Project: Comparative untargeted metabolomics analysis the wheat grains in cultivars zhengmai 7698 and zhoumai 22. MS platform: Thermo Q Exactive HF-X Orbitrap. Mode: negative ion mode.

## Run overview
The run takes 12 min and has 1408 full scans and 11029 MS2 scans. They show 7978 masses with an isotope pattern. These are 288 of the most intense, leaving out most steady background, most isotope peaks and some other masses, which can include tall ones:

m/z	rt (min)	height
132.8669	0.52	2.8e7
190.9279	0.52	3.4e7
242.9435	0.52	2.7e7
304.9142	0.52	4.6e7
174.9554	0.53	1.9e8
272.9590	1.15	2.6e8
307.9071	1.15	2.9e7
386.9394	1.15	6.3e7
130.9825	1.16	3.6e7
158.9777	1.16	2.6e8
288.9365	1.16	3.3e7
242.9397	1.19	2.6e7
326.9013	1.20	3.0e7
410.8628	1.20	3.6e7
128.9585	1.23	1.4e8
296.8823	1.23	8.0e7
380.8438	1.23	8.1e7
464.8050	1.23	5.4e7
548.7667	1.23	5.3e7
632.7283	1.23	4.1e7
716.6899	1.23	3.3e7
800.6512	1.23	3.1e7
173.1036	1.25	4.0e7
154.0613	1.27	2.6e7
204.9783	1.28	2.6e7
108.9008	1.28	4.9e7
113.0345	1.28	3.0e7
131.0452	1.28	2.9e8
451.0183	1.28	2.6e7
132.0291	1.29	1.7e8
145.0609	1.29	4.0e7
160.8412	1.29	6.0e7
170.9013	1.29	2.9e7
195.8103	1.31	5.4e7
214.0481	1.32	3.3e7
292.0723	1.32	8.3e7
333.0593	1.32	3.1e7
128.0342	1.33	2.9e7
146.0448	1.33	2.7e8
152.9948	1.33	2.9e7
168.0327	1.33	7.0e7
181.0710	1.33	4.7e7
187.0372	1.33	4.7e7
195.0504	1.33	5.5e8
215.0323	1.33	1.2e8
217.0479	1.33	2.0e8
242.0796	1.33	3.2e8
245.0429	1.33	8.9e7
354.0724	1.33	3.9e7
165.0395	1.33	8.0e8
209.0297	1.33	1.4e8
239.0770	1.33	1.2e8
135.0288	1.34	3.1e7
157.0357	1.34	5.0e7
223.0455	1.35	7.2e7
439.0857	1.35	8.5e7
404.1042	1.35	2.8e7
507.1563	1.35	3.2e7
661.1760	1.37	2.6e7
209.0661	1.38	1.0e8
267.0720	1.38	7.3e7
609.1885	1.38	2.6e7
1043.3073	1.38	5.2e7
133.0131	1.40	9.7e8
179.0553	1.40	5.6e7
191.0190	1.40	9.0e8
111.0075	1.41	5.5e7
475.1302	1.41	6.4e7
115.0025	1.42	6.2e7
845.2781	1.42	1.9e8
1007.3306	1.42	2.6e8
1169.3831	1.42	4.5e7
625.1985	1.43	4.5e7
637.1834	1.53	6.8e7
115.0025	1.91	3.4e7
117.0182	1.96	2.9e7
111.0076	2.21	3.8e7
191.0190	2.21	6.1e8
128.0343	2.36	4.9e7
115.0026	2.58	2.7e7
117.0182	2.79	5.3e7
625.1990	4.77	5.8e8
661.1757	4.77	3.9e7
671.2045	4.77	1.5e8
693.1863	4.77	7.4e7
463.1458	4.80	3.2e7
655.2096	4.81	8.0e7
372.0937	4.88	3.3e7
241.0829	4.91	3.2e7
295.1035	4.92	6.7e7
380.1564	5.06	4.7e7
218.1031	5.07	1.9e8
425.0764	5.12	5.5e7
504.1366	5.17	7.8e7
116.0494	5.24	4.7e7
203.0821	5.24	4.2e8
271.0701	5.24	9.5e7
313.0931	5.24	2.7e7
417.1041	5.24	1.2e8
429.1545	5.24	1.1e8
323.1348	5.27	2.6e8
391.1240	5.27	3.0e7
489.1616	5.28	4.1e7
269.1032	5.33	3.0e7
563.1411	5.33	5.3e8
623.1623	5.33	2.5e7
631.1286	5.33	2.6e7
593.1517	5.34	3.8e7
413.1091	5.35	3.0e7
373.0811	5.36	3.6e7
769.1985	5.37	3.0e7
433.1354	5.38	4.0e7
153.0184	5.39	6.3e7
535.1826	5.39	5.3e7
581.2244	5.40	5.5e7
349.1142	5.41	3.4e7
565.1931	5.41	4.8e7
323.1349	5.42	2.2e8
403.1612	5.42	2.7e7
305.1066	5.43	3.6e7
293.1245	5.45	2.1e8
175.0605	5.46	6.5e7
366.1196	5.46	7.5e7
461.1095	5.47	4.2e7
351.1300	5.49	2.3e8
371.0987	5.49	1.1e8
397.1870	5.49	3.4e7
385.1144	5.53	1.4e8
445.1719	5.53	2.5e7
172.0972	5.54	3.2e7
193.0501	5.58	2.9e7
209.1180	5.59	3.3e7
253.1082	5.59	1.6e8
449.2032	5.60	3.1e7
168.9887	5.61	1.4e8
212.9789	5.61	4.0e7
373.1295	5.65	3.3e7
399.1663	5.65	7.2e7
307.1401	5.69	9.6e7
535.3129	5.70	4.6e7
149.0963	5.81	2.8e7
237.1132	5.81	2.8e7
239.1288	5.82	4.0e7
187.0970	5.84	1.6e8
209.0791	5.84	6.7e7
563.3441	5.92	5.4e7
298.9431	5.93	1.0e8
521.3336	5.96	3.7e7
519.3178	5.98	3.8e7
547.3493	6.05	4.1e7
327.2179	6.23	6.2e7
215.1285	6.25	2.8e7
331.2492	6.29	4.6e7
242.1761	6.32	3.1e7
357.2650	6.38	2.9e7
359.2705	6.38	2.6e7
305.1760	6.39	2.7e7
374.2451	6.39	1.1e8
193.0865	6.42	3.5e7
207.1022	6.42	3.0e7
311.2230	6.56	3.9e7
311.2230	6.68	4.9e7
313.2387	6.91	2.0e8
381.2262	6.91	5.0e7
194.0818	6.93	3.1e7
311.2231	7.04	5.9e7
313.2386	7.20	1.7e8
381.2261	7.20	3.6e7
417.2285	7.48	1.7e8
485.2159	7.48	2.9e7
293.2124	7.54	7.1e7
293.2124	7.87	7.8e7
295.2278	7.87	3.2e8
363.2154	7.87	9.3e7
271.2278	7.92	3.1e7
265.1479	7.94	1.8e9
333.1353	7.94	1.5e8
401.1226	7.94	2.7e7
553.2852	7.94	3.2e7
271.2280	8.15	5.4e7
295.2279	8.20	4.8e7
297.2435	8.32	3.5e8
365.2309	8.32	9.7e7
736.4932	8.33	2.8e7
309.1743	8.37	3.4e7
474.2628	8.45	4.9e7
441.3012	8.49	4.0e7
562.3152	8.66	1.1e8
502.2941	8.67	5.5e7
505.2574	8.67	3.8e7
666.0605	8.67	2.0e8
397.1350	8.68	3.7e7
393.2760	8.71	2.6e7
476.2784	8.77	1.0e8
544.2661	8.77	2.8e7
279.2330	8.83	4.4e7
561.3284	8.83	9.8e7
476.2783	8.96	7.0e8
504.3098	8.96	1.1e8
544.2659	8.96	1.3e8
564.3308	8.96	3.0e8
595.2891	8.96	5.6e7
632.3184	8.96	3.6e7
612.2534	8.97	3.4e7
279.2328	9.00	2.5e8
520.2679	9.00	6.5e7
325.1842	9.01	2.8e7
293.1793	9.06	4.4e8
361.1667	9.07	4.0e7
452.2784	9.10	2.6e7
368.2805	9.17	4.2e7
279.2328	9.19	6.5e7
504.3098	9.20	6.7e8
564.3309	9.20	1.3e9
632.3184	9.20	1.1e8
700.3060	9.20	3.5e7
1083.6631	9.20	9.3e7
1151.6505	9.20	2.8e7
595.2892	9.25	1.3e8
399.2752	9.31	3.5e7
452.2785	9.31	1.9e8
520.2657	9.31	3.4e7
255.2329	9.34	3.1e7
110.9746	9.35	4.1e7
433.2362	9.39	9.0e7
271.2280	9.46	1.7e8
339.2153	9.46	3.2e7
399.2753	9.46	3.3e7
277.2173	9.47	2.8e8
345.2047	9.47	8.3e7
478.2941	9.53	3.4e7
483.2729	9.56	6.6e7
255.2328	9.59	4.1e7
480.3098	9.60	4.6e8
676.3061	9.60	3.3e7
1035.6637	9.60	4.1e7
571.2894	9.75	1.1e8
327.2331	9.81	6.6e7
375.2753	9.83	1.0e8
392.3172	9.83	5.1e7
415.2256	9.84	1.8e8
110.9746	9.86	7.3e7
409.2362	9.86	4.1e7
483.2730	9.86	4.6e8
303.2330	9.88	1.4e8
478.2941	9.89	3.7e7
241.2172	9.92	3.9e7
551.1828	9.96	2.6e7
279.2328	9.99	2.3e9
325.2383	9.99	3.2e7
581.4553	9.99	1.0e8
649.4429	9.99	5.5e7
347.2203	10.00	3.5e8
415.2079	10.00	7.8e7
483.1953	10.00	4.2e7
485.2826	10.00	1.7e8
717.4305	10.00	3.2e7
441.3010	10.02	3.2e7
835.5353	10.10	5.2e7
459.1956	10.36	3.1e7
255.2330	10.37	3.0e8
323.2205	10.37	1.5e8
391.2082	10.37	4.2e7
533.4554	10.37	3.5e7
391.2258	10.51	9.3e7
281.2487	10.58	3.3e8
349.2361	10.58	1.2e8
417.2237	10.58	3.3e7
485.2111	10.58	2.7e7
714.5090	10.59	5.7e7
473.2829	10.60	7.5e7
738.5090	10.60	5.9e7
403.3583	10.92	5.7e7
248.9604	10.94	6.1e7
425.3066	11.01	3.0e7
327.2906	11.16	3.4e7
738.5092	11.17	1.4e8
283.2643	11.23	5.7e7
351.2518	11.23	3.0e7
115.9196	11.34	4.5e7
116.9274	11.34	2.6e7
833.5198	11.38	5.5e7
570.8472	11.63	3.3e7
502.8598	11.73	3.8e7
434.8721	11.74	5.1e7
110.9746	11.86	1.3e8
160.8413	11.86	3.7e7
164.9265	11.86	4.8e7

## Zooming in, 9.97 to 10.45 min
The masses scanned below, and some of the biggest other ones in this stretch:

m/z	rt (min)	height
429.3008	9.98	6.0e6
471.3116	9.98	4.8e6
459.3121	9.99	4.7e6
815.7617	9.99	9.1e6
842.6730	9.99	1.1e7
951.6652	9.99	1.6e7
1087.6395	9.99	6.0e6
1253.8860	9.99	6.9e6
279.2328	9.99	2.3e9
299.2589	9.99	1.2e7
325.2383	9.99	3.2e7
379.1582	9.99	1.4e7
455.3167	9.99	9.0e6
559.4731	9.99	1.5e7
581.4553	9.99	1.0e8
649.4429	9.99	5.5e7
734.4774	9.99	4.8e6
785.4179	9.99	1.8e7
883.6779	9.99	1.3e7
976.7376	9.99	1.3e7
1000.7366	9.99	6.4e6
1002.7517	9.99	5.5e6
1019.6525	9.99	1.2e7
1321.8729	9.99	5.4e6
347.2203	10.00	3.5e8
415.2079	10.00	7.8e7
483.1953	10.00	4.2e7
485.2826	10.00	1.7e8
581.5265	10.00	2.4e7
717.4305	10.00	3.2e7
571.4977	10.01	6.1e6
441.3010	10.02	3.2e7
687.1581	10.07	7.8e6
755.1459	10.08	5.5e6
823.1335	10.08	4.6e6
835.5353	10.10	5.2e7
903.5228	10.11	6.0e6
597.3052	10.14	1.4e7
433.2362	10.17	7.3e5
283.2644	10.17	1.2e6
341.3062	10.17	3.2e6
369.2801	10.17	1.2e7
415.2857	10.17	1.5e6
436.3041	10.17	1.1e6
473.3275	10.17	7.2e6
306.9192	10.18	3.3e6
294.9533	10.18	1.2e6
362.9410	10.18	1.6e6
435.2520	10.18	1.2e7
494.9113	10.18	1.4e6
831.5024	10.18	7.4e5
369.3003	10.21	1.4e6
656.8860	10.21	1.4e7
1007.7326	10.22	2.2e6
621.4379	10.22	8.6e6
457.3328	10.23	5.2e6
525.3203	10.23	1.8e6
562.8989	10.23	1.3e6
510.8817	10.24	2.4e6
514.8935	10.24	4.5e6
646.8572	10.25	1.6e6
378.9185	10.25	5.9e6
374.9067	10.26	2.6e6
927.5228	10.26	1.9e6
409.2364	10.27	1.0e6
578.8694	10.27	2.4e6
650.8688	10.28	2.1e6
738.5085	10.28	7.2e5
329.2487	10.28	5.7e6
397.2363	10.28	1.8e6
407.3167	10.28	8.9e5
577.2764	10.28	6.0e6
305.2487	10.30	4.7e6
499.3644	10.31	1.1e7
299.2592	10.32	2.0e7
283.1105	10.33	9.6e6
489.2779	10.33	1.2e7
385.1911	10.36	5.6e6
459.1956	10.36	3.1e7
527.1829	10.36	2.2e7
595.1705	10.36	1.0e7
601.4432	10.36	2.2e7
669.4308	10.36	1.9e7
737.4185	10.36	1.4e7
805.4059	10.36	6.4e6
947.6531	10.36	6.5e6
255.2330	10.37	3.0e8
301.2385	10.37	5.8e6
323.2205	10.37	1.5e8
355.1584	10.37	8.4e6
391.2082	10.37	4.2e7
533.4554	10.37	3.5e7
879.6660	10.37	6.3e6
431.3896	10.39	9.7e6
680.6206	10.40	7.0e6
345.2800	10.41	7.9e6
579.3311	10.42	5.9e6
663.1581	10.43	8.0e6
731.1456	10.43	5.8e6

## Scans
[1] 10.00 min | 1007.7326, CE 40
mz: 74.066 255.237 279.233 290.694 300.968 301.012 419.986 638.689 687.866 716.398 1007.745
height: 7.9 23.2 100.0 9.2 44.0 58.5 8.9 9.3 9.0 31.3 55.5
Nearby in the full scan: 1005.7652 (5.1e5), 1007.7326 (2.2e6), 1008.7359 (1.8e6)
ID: C58H104O11P-; most likely C58H105O11P as [M-H]-. No structure assigned.

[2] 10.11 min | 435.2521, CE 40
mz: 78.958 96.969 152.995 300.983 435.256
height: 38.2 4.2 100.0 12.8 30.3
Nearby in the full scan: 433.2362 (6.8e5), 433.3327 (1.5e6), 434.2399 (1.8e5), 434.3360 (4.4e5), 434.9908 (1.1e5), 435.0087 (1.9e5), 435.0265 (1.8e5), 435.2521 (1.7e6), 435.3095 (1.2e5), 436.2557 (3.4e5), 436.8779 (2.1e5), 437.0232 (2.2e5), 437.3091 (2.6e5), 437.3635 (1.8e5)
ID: C21H41O7P, seen as [M-H]-: LPA 18:1. (lysophosphatidic acid).
Fragment ions:
152.995: C3H6O5P-
96.969: H2O4P-
78.958: O3P-

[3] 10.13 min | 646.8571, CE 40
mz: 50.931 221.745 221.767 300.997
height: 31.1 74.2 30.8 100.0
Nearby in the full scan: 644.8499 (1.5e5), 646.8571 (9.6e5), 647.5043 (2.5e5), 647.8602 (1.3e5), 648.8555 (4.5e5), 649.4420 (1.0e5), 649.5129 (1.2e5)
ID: Reads as inorganic or metal-containing ion. Confidence 0.65.

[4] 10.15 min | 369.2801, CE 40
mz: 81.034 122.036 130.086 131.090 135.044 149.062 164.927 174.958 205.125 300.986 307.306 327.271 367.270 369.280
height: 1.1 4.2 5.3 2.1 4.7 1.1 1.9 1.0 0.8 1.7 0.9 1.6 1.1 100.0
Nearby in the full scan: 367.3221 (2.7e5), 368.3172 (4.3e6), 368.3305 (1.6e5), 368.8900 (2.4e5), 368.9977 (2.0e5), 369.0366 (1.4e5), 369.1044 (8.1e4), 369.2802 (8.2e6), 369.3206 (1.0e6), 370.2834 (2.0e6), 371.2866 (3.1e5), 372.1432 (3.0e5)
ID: C25H37O2-; most likely C25H38O2 as [M-H]-. No structure assigned.

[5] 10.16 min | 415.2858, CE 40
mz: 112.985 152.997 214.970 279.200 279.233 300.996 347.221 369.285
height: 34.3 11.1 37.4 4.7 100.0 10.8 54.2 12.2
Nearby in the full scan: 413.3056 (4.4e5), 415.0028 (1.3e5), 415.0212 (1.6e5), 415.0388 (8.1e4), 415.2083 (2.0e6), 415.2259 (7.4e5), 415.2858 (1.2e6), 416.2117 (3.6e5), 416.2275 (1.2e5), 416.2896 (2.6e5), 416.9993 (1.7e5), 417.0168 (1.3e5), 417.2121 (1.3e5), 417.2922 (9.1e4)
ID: Ion formula C26H39O4-; adduct and structure open. This ion alone may not settle the call. The spectrum may be mixed.

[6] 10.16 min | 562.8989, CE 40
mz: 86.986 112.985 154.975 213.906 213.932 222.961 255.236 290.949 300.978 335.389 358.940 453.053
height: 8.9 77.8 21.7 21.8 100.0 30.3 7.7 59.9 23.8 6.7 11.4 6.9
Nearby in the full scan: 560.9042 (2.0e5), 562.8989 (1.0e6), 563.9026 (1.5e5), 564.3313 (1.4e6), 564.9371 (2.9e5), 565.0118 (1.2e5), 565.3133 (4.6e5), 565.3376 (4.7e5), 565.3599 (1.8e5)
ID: Reads as inorganic or metal-containing ion. Confidence 0.80.

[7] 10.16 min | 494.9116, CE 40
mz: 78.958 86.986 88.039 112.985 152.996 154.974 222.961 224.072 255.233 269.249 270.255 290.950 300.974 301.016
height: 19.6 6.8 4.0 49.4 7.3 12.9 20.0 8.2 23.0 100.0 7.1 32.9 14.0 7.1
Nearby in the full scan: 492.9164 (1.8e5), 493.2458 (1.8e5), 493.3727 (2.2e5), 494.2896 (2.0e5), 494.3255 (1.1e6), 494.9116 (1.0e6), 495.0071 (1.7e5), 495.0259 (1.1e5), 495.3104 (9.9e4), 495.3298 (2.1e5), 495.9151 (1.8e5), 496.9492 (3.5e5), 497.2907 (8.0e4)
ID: Reads as inorganic or metal-containing ion. Confidence 0.80. The spectrum may be mixed.

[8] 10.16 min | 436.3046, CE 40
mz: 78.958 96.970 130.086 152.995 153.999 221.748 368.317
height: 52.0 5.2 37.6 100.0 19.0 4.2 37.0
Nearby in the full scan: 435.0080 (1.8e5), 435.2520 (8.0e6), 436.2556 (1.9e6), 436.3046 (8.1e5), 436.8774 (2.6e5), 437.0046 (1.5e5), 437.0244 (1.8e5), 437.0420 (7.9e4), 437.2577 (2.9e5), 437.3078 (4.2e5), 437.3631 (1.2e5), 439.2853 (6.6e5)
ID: Tentative composition C23H43NNaO5-. This ion alone may not settle the call. Confidence 0.63. The spectrum may be mixed.
Fragment ions:
130.086: C6H12NO2-

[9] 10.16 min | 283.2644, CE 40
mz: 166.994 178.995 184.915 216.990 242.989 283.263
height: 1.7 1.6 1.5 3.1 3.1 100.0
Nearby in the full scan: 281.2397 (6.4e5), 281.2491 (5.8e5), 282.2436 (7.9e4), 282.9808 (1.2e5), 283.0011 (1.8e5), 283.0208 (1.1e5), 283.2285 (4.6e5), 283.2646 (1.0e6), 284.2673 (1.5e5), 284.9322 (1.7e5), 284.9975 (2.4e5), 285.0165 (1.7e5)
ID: Ion formula C18H35O2-; adduct and structure open.

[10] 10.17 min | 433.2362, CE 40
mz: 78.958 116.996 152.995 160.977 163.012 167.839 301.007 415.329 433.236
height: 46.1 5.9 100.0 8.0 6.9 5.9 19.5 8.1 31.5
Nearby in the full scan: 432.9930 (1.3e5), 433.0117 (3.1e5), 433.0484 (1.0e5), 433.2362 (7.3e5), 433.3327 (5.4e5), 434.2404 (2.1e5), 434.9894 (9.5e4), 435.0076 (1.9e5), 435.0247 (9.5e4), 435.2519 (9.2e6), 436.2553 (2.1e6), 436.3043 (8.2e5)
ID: Probably LPA 18:2, C21H39O7P, as [M-H]-. A better scan would help confirm this. Confidence 0.80. The spectrum may be mixed.
Fragment ions:
433.236: precursor
152.995: C3H6O5P-
78.958: O3P-

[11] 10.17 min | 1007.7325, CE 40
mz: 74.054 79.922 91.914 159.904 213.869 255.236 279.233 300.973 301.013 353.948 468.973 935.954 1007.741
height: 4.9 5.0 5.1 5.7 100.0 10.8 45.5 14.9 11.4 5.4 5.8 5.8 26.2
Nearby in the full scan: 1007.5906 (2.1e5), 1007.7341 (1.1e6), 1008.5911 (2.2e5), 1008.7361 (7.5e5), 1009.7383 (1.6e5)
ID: Tentative composition C58H104O11P-. Much of the strong signal is not assigned to this ion.

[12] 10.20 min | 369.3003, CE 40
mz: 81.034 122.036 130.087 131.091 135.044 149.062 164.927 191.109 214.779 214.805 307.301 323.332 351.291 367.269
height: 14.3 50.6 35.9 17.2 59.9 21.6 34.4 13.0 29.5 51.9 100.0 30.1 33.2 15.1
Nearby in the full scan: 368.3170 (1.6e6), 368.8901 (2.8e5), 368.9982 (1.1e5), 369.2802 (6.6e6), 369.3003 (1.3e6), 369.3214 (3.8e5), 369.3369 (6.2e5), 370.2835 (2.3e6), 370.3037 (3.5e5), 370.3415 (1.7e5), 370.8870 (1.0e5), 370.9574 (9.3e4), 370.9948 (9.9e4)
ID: Tentative composition C22H41O4-. The spectrum may be mixed.

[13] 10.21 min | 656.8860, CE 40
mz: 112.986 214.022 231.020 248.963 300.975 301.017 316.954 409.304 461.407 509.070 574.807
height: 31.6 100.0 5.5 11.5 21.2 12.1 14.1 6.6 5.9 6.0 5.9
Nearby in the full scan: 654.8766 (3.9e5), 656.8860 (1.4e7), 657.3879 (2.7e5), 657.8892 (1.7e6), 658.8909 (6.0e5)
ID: Reads as inorganic or metal-containing ion. A better scan would help confirm this. Confidence 0.78.

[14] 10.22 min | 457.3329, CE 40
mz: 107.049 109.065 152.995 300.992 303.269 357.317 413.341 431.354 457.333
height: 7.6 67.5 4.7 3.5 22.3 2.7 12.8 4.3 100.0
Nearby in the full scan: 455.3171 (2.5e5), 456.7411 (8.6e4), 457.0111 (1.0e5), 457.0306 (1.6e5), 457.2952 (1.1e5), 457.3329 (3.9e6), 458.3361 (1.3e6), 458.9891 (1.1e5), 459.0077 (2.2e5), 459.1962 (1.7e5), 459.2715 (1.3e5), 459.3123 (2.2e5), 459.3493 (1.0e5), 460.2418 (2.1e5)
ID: Not annotated.

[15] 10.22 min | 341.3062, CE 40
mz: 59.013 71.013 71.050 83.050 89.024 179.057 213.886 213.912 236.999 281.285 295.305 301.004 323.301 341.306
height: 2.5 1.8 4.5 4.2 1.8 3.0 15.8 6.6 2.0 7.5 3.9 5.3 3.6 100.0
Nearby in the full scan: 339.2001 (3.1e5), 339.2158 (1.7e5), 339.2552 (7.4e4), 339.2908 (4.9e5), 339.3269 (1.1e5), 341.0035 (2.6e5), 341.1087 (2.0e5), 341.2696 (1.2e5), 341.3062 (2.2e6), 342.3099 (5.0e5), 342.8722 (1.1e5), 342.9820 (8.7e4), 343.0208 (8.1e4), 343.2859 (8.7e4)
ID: Not annotated.

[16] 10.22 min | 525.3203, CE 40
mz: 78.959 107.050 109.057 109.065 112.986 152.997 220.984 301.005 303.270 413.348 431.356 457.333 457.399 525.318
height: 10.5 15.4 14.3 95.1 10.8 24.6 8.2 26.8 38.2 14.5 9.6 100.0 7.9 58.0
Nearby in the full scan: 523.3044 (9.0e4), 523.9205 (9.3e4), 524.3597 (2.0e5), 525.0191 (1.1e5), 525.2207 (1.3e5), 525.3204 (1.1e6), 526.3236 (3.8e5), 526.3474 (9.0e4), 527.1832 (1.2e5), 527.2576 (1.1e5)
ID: No confident match or formula.

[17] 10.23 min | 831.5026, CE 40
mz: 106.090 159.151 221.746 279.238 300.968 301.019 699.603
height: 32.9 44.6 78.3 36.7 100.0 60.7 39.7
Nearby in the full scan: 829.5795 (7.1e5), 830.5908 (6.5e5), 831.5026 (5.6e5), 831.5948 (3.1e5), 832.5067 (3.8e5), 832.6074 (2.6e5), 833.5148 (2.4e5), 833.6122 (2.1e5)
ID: Ion formula C43H76O13P-; adduct and structure open. A better scan would help confirm this. Much of the strong signal is not assigned to this ion.

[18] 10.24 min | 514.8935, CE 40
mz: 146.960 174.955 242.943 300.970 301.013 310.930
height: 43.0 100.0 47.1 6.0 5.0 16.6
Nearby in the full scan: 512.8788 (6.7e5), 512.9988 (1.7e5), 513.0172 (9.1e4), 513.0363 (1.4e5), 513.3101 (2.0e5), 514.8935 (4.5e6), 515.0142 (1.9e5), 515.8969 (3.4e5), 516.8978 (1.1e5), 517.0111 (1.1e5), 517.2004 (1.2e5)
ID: Reads as inorganic or metal-containing ion. A better scan would help confirm this. Confidence 0.78.

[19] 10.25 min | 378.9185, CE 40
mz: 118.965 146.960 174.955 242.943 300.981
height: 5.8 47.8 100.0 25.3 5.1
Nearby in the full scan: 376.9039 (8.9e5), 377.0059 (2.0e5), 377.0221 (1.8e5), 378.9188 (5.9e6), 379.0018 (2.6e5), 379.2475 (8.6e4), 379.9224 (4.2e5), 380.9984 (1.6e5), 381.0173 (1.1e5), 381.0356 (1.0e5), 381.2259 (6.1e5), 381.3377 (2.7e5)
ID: Reads as inorganic or metal-containing ion. Confidence 0.80.

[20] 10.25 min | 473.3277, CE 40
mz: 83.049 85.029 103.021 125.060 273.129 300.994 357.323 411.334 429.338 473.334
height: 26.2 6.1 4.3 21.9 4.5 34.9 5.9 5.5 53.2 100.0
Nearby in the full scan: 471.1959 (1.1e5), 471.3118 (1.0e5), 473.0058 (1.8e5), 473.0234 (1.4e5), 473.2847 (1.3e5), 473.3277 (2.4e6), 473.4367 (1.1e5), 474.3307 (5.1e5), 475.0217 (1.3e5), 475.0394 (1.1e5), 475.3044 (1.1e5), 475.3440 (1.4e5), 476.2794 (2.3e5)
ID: Not annotated.

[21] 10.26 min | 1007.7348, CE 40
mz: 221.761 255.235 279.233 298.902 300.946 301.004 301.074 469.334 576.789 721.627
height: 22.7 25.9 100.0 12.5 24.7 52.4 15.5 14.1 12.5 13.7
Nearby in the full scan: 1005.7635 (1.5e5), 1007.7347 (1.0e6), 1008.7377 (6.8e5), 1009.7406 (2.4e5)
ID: Tentative composition C58H104O11P-. A better scan would help confirm this.

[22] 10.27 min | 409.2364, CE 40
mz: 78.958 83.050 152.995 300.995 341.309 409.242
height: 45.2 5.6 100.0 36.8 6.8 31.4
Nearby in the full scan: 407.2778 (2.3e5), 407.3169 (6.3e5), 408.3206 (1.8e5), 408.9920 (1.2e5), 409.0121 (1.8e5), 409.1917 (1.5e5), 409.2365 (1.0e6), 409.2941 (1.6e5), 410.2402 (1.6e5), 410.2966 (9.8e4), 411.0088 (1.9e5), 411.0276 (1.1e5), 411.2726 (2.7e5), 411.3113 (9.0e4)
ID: Probably LPA 16:0, C19H39O7P, as [M-H]-. Confidence 0.82.
Fragment ions:
152.995: C3H6O5P-
83.050: C5H7O-
78.958: O3P-

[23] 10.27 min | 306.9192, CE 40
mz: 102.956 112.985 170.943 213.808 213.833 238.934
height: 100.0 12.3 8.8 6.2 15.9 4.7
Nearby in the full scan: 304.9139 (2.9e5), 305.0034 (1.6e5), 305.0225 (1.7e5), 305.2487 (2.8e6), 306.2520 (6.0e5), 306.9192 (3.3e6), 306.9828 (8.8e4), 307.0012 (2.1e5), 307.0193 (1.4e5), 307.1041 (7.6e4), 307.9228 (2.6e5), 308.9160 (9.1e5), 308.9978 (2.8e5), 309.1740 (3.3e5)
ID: Reads as inorganic or metal-containing ion. Confidence 0.80.

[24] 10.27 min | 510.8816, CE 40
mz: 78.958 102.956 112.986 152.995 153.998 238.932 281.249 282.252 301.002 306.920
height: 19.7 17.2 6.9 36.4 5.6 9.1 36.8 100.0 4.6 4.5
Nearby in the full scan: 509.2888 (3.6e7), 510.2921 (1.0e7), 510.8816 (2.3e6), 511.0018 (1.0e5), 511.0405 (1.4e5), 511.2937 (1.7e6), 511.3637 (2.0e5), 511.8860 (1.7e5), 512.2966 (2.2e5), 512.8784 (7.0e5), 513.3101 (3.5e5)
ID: Reads as inorganic or metal-containing ion. Confidence 0.80. The spectrum may be mixed.

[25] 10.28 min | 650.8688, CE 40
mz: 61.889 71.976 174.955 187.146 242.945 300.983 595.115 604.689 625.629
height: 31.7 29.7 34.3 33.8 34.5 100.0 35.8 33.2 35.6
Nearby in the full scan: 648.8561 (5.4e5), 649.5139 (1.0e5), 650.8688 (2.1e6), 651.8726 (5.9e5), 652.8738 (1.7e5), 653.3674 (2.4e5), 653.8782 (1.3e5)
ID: Reads as inorganic or metal-containing ion. Confidence 0.65.

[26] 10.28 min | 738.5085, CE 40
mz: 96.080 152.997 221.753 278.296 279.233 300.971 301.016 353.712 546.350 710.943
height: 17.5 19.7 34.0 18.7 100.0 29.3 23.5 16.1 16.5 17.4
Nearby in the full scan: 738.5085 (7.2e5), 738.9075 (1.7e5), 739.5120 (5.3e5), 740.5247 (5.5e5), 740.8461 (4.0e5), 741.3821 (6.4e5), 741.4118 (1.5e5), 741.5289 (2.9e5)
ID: Tentative composition C41H73NO8P-.

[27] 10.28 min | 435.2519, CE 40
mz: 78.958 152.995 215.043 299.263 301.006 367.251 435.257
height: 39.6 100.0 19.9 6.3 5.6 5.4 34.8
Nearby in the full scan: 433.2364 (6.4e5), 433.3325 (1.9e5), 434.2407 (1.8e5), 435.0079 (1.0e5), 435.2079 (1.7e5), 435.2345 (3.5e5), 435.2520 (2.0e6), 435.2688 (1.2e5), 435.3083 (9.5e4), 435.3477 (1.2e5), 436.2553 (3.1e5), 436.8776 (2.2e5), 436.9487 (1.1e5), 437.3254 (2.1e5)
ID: Lipid LPA 18:1 (C21H41O7P, [M-H]-), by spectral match. Double-bond position and branching are not determined. Belongs to lysophosphatidic acid.
Fragment ions:
152.995: C3H6O5P-
78.958: O3P-

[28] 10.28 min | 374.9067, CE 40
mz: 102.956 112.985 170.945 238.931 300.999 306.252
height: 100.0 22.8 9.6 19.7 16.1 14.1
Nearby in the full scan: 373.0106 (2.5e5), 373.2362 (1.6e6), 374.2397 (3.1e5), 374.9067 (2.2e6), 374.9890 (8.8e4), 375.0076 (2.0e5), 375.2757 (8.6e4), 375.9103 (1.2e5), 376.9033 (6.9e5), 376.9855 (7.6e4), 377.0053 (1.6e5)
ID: Likely salt cluster ion: C5H5O10ClNa5-. Confidence 0.97.

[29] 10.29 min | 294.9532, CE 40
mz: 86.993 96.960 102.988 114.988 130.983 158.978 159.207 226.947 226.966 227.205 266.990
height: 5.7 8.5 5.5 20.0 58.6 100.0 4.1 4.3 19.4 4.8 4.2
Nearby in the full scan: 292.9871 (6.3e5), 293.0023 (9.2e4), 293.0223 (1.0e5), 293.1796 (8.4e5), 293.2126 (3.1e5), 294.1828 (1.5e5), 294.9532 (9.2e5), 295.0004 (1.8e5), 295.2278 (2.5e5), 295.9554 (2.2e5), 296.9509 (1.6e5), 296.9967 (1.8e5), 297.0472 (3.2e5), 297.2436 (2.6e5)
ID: Reads as inorganic or metal-containing ion. Confidence 0.80.

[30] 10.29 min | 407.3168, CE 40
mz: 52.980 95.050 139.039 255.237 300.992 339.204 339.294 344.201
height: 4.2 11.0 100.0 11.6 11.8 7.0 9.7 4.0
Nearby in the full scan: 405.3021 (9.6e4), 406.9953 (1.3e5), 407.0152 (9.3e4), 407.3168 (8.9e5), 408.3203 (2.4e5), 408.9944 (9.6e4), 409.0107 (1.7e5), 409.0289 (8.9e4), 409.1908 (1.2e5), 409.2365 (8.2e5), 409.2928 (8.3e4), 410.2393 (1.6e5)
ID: Tentative composition C25H43O4-. Confidence 0.87.
Fragment ions:
139.039: C7H7O3-
95.050: C6H7O-

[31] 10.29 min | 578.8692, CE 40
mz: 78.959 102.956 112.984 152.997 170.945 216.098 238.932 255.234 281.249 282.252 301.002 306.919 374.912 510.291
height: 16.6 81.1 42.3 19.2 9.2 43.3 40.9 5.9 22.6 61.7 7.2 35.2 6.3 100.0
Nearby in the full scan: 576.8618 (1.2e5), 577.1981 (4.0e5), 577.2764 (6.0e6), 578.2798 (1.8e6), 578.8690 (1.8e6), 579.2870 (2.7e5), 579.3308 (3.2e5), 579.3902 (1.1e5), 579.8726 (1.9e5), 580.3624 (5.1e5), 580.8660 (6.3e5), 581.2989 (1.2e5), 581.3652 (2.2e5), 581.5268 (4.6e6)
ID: Reads as inorganic or metal-containing ion. Confidence 0.80. The spectrum may be mixed.

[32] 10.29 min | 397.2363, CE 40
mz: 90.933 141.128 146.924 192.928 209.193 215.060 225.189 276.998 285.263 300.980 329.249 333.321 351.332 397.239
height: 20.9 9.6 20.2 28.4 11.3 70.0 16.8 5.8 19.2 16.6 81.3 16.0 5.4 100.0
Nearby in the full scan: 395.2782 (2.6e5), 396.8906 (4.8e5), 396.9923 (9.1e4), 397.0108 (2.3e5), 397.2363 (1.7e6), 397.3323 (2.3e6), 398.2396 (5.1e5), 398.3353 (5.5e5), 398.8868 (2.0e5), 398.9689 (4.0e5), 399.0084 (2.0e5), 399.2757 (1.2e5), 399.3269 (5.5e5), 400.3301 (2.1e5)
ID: Tentative composition C23H34NaO4-. This ion alone may not settle the call. The spectrum may be mixed.

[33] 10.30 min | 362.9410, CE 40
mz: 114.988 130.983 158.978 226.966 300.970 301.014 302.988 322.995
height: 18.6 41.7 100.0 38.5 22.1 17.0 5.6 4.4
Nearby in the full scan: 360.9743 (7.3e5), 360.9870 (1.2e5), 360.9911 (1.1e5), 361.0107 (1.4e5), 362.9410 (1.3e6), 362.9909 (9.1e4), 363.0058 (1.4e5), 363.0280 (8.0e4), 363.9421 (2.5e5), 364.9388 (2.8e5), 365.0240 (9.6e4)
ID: Reads as inorganic or metal-containing ion. Confidence 0.80.

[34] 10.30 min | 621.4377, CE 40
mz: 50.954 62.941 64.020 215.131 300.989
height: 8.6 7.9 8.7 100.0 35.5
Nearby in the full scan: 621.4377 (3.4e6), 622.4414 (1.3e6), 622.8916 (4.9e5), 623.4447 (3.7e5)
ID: Ion formula C36H61O8-; adduct and structure open. A better scan would help confirm this.

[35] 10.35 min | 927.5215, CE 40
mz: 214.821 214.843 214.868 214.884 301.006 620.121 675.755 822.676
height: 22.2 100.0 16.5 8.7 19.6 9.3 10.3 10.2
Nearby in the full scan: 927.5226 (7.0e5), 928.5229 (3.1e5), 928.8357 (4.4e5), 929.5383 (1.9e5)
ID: Tentative composition C48H80O15P-. A better scan would help confirm this. Much of the strong signal is not assigned to this ion.

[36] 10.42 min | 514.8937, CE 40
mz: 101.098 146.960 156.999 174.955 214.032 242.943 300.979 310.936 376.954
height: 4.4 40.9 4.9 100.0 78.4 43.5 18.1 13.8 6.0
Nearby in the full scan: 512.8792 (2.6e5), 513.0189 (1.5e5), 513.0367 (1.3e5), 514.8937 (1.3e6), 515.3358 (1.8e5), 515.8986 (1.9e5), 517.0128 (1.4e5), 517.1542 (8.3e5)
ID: Reads as inorganic or metal-containing ion. Confidence 0.80.

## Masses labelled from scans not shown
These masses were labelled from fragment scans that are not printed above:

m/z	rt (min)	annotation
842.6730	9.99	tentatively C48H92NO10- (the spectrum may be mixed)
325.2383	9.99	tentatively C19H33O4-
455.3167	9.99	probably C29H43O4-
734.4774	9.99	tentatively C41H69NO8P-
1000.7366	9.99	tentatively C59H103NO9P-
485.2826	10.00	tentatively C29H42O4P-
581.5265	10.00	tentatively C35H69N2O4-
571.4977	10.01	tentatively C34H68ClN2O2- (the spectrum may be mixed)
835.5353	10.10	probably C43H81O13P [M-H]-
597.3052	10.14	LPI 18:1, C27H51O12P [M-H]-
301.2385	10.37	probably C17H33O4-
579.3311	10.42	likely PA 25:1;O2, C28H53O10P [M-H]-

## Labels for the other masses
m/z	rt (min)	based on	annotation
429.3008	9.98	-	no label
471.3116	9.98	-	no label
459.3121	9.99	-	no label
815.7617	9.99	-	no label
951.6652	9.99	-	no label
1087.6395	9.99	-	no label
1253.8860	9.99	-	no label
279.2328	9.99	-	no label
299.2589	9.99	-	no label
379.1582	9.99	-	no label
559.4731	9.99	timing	probably [2M-H]- of the molecule that gives 325.2383 (tentatively C18H32O2)
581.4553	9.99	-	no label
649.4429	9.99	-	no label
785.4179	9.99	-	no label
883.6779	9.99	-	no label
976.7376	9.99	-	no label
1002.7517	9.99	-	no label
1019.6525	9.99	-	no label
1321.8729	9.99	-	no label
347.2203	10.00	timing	probably [M-H+HCOONa]- of the molecule that gives 325.2383 (tentatively C18H32O2)
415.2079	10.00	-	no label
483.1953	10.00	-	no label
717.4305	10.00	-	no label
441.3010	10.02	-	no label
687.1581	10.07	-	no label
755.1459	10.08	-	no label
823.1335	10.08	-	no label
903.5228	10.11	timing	probably [M-H+HCOONa]- of the molecule that gives 835.5353 (C43H81O13P)
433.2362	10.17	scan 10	likely LPA 18:2, C21H39O7P [M-H]- (the spectrum may be mixed)
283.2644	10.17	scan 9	probably C18H35O2-
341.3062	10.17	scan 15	no label
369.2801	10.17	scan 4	probably C25H38O2 [M-H]-
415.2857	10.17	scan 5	probably C26H39O4- (the spectrum may be mixed)
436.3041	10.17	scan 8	tentatively C23H43NNaO5- (the spectrum may be mixed)
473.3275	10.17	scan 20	no label
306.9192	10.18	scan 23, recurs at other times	probably an inorganic or metal-containing ion (perhaps background, or a peak's tail)
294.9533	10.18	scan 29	probably an inorganic or metal-containing ion
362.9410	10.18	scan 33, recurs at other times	probably an inorganic or metal-containing ion (perhaps background, or a peak's tail)
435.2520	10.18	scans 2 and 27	putatively LPA 18:1, C21H41O7P [M-H]-
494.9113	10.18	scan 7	probably an inorganic or metal-containing ion
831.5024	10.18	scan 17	probably C43H76O13P- (the spectrum may be mixed)
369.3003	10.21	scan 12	tentatively C22H41O4- (the spectrum may be mixed)
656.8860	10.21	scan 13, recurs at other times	probably an inorganic or metal-containing ion (perhaps background, or a peak's tail)
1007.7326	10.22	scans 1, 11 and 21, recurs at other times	probably C58H105O11P [M-H]- (perhaps background, or a peak's tail)
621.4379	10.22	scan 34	probably C36H61O8-
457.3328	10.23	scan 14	no label
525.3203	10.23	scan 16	no label
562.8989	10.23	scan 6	probably an inorganic or metal-containing ion
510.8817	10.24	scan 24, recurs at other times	probably an inorganic or metal-containing ion (perhaps background, or a peak's tail)
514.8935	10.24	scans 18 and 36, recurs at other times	probably an inorganic or metal-containing ion (perhaps background, or a peak's tail)
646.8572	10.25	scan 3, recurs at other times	probably an inorganic or metal-containing ion (perhaps background, or a peak's tail)
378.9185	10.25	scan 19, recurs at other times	probably an inorganic or metal-containing ion (perhaps background, or a peak's tail)
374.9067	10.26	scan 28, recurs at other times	probably a salt cluster ion (perhaps background, or a peak's tail)
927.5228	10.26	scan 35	tentatively C48H80O15P- (the spectrum may be mixed)
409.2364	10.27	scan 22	likely LPA 16:0, C19H39O7P [M-H]-
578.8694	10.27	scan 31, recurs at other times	probably an inorganic or metal-containing ion (perhaps background, or a peak's tail)
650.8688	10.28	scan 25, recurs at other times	probably an inorganic or metal-containing ion (perhaps background, or a peak's tail)
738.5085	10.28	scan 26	tentatively C41H73NO8P-
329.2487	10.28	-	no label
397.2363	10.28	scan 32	tentatively C23H34NaO4- (the spectrum may be mixed)
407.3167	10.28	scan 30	tentatively C25H43O4-
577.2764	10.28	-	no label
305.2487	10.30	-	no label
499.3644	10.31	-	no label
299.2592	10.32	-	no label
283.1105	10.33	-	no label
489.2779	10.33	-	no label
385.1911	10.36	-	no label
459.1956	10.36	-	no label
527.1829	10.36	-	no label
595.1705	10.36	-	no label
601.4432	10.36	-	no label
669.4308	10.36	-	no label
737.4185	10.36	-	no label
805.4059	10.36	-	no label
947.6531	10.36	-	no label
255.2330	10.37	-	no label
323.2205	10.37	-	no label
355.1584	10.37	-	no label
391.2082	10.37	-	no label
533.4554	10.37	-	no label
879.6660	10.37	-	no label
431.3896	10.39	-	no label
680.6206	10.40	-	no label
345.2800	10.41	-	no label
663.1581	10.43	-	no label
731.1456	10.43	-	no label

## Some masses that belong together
- At 9.99 min, 3 masses probably come from one molecule, C18H32O2: 325.2383 [M+HCOO]-, 347.2203 [M-H+HCOONa]- and 559.4731 [2M-H]-.
- At 10.10 min, 2 masses probably come from one molecule, C43H81O13P: 835.5353 [M-H]- and 903.5228 [M-H+HCOONa]-.